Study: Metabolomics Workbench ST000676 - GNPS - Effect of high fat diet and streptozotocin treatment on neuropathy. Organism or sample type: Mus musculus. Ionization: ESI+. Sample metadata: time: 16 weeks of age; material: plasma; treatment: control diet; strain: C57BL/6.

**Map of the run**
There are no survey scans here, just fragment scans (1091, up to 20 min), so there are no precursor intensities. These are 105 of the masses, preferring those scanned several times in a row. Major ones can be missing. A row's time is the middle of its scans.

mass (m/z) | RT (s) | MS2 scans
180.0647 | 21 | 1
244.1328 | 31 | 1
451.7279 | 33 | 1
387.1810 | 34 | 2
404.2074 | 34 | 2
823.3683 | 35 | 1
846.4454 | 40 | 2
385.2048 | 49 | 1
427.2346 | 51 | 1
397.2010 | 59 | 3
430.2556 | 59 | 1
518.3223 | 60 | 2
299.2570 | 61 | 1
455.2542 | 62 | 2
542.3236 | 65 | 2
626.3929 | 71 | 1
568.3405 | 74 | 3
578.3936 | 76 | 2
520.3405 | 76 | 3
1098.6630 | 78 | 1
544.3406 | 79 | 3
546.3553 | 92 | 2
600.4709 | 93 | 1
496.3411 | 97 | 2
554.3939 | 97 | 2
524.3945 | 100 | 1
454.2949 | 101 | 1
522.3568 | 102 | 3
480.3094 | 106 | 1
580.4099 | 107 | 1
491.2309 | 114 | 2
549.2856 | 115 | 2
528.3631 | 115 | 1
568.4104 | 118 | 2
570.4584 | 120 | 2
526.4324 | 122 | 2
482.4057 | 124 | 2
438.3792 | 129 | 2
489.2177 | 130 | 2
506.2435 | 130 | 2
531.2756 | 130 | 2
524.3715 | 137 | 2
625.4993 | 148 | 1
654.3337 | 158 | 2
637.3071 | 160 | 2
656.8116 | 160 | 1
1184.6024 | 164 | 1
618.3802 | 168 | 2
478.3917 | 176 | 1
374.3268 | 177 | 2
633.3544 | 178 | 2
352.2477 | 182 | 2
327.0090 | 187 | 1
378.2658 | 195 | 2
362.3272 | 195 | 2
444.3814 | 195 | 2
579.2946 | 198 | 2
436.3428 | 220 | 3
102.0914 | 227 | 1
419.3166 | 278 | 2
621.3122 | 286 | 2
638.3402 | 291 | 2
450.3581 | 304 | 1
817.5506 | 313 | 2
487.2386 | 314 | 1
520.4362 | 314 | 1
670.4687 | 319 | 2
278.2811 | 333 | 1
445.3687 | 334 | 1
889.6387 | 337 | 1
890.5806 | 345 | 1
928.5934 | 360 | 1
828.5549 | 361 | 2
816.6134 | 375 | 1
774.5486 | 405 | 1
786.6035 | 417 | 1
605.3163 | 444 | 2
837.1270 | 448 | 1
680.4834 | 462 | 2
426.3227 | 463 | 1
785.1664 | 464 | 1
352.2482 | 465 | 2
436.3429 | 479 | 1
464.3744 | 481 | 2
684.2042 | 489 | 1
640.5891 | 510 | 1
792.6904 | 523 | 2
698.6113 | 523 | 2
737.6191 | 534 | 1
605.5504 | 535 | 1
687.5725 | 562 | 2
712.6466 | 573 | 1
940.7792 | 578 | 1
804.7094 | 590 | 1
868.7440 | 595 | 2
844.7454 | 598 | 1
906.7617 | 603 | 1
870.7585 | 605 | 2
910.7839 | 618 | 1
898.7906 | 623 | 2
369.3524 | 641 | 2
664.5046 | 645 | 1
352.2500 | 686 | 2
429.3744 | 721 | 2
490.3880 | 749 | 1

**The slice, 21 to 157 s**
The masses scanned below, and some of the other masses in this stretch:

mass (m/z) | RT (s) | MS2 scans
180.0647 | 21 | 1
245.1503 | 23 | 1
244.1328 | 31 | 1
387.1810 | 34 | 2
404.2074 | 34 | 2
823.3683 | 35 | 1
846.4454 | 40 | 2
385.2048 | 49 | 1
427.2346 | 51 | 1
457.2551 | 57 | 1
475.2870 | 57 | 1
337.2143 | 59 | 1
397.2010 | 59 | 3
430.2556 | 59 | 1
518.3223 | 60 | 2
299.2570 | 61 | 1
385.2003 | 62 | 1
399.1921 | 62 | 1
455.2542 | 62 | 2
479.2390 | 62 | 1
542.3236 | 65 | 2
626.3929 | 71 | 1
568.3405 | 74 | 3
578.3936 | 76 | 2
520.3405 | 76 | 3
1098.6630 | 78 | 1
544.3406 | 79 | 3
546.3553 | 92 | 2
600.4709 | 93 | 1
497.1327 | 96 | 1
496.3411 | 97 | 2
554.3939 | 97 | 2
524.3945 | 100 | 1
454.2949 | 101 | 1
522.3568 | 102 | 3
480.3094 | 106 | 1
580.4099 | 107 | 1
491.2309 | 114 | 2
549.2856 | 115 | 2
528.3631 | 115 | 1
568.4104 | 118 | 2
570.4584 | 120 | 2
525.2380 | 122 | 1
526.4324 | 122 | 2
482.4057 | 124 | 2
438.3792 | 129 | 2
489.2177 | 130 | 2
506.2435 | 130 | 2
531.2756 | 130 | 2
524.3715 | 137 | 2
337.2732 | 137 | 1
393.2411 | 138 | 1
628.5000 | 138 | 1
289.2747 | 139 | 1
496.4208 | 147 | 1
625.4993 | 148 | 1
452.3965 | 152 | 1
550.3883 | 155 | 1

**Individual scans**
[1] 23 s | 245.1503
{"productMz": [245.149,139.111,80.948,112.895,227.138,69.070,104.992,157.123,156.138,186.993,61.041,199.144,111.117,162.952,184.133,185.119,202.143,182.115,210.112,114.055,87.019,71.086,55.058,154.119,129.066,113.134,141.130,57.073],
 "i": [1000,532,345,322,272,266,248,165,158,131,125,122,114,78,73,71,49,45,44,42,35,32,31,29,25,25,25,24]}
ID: Ion C11H21N2O4+, likely [M+H]+ of C11H20N2O4; structure open.
Peak assignments: m/z 69.070 C5H9+ | m/z 71.086 C5H11+ | m/z 87.019 C2H3N2O2+ | m/z 111.117 C8H15+ | m/z 114.055 C5H8NO2+ | m/z 129.066 C5H9N2O2+ | m/z 139.111 C9H15O+ | m/z 156.138 C9H18NO+ loss of C2H3NO3 | m/z 157.123 C9H17O2+ loss of C2H4N2O2 | m/z 184.133 C10H18NO2+ loss of CH3NO2 | m/z 199.144 C10H19N2O2+ loss of CH2O2 | m/z 202.143 C10H20NO3+ loss of HNCO | m/z 210.112 C11H16NO3+ loss of H2O + NH3 | m/z 227.138 C11H19N2O3+ loss of H2O | m/z 245.149 C11H21N2O4+ precursor
Candidates for C11H20N2O4 [M+H]+, with the chance of each: 2-(carbamoylcarbamoyl)-2-ethyl-3-methylhexanoic acid, CCCC(C)C(CC)(C(=O)O)C(=O)NC(N)=O (39%) | none of these (61%)

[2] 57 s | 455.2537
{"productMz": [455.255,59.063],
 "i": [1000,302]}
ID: Best ion formula, uncertain: C26H35N2O5+. This ion alone may not settle the call.

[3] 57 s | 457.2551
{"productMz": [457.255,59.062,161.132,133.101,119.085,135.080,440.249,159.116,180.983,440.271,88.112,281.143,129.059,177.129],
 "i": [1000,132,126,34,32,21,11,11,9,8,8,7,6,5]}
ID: By mass alone: 161.132 C12H17+, 159.116 C12H15+, 133.101 C10H13+, 119.085 C9H11+, 88.112 C5H14N+.

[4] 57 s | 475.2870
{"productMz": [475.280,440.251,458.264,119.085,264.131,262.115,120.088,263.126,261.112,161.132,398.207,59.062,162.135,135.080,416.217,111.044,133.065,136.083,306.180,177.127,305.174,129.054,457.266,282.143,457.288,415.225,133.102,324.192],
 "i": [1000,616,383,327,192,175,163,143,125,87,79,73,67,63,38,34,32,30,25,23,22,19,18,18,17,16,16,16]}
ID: By mass alone: 161.132 C12H17+, 119.085 C9H11+.

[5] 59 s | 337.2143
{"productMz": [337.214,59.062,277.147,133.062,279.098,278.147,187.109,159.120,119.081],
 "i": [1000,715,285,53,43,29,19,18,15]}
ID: Best ion formula, uncertain: C18H34KO3+. This ion alone may not settle the call. Much of the strong signal is not assigned to this ion.

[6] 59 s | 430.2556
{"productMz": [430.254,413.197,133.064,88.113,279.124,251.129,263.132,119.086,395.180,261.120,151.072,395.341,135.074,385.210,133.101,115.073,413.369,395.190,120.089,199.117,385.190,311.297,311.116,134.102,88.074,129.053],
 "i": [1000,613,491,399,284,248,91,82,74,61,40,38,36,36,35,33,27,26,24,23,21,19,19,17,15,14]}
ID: By mass alone: 133.101 C10H13+, 119.086 C9H11+, 88.113 C5H14N+.

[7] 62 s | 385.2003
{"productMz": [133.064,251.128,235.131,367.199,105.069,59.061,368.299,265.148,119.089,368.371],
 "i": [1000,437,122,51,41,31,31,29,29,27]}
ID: Ion C23H29O5+, likely [M+H]+ of C23H28O5; structure open.
Peak assignments: m/z 105.069 C8H9+ | m/z 133.064 C9H9O+ | m/z 235.131 C14H19O3+ | m/z 251.128 C14H19O4+

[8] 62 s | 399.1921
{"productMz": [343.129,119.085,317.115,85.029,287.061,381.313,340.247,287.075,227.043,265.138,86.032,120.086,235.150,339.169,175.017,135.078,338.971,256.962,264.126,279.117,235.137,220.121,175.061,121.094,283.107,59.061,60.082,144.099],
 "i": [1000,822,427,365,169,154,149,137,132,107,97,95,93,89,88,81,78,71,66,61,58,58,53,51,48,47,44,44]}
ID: By mass alone: 119.085 C9H11+, 85.029 C4H5O2+. Often a marker: 85.029 (the acylcarnitine marker); isomers are possible.

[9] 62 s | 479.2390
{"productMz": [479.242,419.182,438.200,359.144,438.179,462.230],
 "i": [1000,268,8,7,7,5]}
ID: Tentative formulas, best first: C20H41NaO9P+, score 0.08.

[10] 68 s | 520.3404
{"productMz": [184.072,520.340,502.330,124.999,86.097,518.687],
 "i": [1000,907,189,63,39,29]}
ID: Ion formula C26H51NO7P+; adduct and structure open. Likely class: Glycerophospholipids.
Peak assignments: m/z 124.999 C2H6O4P+ | m/z 184.072 C5H15NO4P+ | m/z 502.330 C26H49NO6P+ loss of H2O | m/z 520.340 C26H51NO7P+ precursor

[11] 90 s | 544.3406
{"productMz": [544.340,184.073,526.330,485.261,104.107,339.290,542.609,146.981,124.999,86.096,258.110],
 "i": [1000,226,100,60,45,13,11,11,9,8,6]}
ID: Ion C28H51NO7P+, likely [M+H]+ of C28H50NO7P; structure open. Likely class: Glycerophospholipids.
Peak assignments: m/z 104.107 C5H14NO+ | m/z 124.999 C2H6O4P+ | m/z 184.073 C5H15NO4P+ | m/z 339.290 C21H39O3+ | m/z 485.261 C25H42O7P+ loss of C3H9N | m/z 526.330 C28H49NO6P+ loss of H2O | m/z 544.340 C28H51NO7P+ precursor

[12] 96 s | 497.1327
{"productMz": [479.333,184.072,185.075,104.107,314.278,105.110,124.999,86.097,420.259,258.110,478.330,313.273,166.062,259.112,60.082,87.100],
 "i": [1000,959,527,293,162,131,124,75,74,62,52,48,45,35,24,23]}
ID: By mass alone: 104.107 C5H14NO+, 86.097 C5H12N+. Often a marker: 104.107 (choline); isomers are possible.

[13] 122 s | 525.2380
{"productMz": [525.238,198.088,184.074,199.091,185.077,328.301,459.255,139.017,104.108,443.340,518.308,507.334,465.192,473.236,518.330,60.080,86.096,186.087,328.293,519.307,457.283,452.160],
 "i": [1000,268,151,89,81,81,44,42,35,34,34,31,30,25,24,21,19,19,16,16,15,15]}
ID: By mass alone: 86.096 C5H12N+, 60.080 C3H10N+.

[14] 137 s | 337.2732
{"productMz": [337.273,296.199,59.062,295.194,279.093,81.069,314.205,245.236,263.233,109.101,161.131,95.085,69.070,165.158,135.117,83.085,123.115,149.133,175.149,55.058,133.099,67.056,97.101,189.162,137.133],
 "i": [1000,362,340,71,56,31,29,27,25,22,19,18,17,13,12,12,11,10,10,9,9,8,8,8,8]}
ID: By mass alone: 109.101 C8H13+, 81.069 C6H9+.

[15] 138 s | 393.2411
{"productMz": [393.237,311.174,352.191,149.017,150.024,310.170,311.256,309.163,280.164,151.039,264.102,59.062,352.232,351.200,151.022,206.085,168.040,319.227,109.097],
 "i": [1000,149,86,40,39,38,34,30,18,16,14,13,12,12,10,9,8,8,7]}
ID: Best ion formula, uncertain: C21H38KO4+. This ion alone may not settle the call.

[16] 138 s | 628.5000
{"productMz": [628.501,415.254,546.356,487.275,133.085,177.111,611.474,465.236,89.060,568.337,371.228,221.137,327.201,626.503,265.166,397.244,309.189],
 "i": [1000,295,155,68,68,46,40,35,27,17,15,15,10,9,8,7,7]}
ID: Ion C32H70NO10+, likely [M+NH4]+ of C32H66O10; structure open. Likely class: Organooxygen compounds.
Peak assignments: m/z 89.060 C4H9O2+ | m/z 133.085 C6H13O3+ | m/z 177.111 C8H17O4+ | m/z 221.137 C10H21O5+ | m/z 371.228 C16H35O9+ | m/z 415.254 C18H39O10+ | m/z 611.474 C32H67O10+ loss of NH3 | m/z 628.501 C32H70NO10+ precursor
Candidates for C32H66O10 [M+NH4]+, with the chance of each: CCCCCCCCCCCCCCOCCOCCOCCOCCOCCOCCOCCOCCOCCO (44%) | CCCCCCCCCCCCC(C)OCCOCCOCCOCCOCCOCCOCCOCCOCCO (in silico) (3%) | none of these (53%)

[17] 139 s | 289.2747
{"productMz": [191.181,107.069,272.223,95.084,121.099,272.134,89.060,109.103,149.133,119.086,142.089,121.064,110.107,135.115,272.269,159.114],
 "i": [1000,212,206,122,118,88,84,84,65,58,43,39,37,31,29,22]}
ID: By mass alone: 107.069 C4H11O3+, 89.060 C4H9O2+.

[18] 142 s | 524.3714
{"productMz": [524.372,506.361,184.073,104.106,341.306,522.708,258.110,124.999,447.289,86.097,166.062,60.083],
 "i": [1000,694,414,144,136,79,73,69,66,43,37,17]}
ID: LPC 18:0, C26H54NO7P, [M+H]+; lysophosphatidylcholine by its class-specific fragments.
Peak assignments: m/z 86.097 C5H12N+ | m/z 104.106 C5H14NO+ | m/z 124.999 C2H6O4P+ | m/z 166.062 C5H13NO3P+ | m/z 184.073 C5H15NO4P+ | m/z 506.361 C26H53NO6P+ loss of H2O | m/z 524.372 C26H55NO7P+ precursor

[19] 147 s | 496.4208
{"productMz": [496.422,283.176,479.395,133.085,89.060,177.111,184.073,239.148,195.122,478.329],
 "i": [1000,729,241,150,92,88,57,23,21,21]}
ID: Ion C26H58NO7+, likely [M+NH4]+ of C26H54O7; structure open. Likely class: Organooxygen compounds.
Peak assignments: m/z 283.176 C12H27O7+ | m/z 479.395 C26H55O7+ loss of NH3 | m/z 496.422 C26H58NO7+ precursor

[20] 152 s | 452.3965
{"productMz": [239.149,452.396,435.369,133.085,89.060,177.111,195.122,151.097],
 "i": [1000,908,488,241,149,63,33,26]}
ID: Ion C24H54NO6+, likely [M+NH4]+ of C24H50O6; structure open. Likely class: Organooxygen compounds.
Peak assignments: m/z 239.149 C10H23O6+ | m/z 435.369 C24H51O6+ loss of NH3 | m/z 452.396 C24H54NO6+ precursor
Candidates for C24H50O6 [M+NH4]+, with the chance of each: CCCCCCCCCCCCCCOCCOCCOCCOCCOCCO (43%) | CCCCCCCCCCCCC(C)OCCOCCOCCOCCOCCO (in silico) (5%) | none of these (52%)

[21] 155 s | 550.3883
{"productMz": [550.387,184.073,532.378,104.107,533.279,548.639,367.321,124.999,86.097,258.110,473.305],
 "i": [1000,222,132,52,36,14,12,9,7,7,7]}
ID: [M+H]+ of LPC 20:1, C28H56NO7P (rule-based lipid annotation).
Peak assignments: m/z 104.107 C5H14NO+ | m/z 184.073 C5H15NO4P+ | m/z 367.321 C23H43O3+ | m/z 532.378 C28H55NO6P+ loss of H2O | m/z 550.387 C28H57NO7P+ precursor

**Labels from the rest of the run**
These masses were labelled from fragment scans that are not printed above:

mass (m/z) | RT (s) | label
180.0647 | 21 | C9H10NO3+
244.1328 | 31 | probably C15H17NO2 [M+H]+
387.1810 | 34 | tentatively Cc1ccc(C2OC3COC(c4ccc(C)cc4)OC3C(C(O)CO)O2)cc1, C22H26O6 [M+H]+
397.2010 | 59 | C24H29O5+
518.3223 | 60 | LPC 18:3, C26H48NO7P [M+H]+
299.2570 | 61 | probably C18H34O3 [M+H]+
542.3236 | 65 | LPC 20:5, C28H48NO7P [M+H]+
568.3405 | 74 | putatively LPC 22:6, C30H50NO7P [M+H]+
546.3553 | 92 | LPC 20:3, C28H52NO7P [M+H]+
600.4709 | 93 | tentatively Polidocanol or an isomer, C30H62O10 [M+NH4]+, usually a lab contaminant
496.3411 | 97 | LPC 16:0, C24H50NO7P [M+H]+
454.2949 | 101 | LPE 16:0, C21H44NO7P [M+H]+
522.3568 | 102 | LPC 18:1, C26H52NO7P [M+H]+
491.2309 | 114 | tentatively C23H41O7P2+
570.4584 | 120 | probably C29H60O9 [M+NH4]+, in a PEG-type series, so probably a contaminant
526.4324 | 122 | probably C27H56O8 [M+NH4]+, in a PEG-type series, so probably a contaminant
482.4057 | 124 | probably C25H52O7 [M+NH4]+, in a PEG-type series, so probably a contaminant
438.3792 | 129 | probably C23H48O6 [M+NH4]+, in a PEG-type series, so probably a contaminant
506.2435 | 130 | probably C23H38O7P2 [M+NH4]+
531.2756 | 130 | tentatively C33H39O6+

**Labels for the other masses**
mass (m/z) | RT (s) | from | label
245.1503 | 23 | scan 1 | probably C11H20N2O4 [M+H]+
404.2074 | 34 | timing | probably [M+NH4]+ of the molecule that gives 387.1810 (C22H26O6)
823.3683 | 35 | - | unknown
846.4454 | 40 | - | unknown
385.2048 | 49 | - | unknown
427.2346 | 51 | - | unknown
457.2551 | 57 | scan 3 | unknown
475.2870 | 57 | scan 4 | unknown
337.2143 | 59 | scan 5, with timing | probably [M+K]+ of the molecule that gives 299.2570 (C18H34O3)
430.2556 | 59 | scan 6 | unknown
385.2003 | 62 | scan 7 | probably C23H28O5 [M+H]+
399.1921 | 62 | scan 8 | unknown
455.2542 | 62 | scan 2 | tentatively C26H35N2O5+
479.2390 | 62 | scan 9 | unknown
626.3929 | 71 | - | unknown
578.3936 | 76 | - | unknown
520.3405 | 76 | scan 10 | C26H51NO7P+
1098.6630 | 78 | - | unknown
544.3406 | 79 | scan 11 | probably C28H50NO7P [M+H]+
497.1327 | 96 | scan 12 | unknown
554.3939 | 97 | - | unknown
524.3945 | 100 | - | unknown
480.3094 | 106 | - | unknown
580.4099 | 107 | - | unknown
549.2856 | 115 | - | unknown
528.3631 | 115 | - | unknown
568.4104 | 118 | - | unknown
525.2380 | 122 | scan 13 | unknown
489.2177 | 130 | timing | probably [M+H]+ of the molecule that gives 506.2435 (C23H38O7P2)
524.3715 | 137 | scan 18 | LPC 18:0, C26H54NO7P [M+H]+
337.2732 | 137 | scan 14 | unknown
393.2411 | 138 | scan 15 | tentatively C21H38KO4+
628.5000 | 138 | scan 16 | probably C32H66O10 [M+NH4]+, in a PEG-type series, so probably a contaminant
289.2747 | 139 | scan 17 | unknown
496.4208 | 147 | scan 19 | probably C26H54O7 [M+NH4]+, in a PEG-type series, so probably a contaminant
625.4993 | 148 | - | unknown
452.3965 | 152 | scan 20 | probably C24H50O6 [M+NH4]+, in a PEG-type series, so probably a contaminant
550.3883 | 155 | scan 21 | LPC 20:1, C28H56NO7P [M+H]+

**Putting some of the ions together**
- At 34 s, 2 masses probably come from one molecule, tentatively Cc1ccc(C2OC3COC(c4ccc(C)cc4)OC3C(C(O)CO)O2)cc1 (C22H26O6): 387.1810 [M+H]+ and 404.2074 [M+NH4]+.
- At 61 s, 2 masses probably come from one molecule, C18H34O3: 299.2570 [M+H]+ and 337.2143 [M+K]+.
- At 130 s, 2 masses probably come from one molecule, C23H38O7P2: 506.2435 [M+NH4]+ and 489.2177 [M+H]+.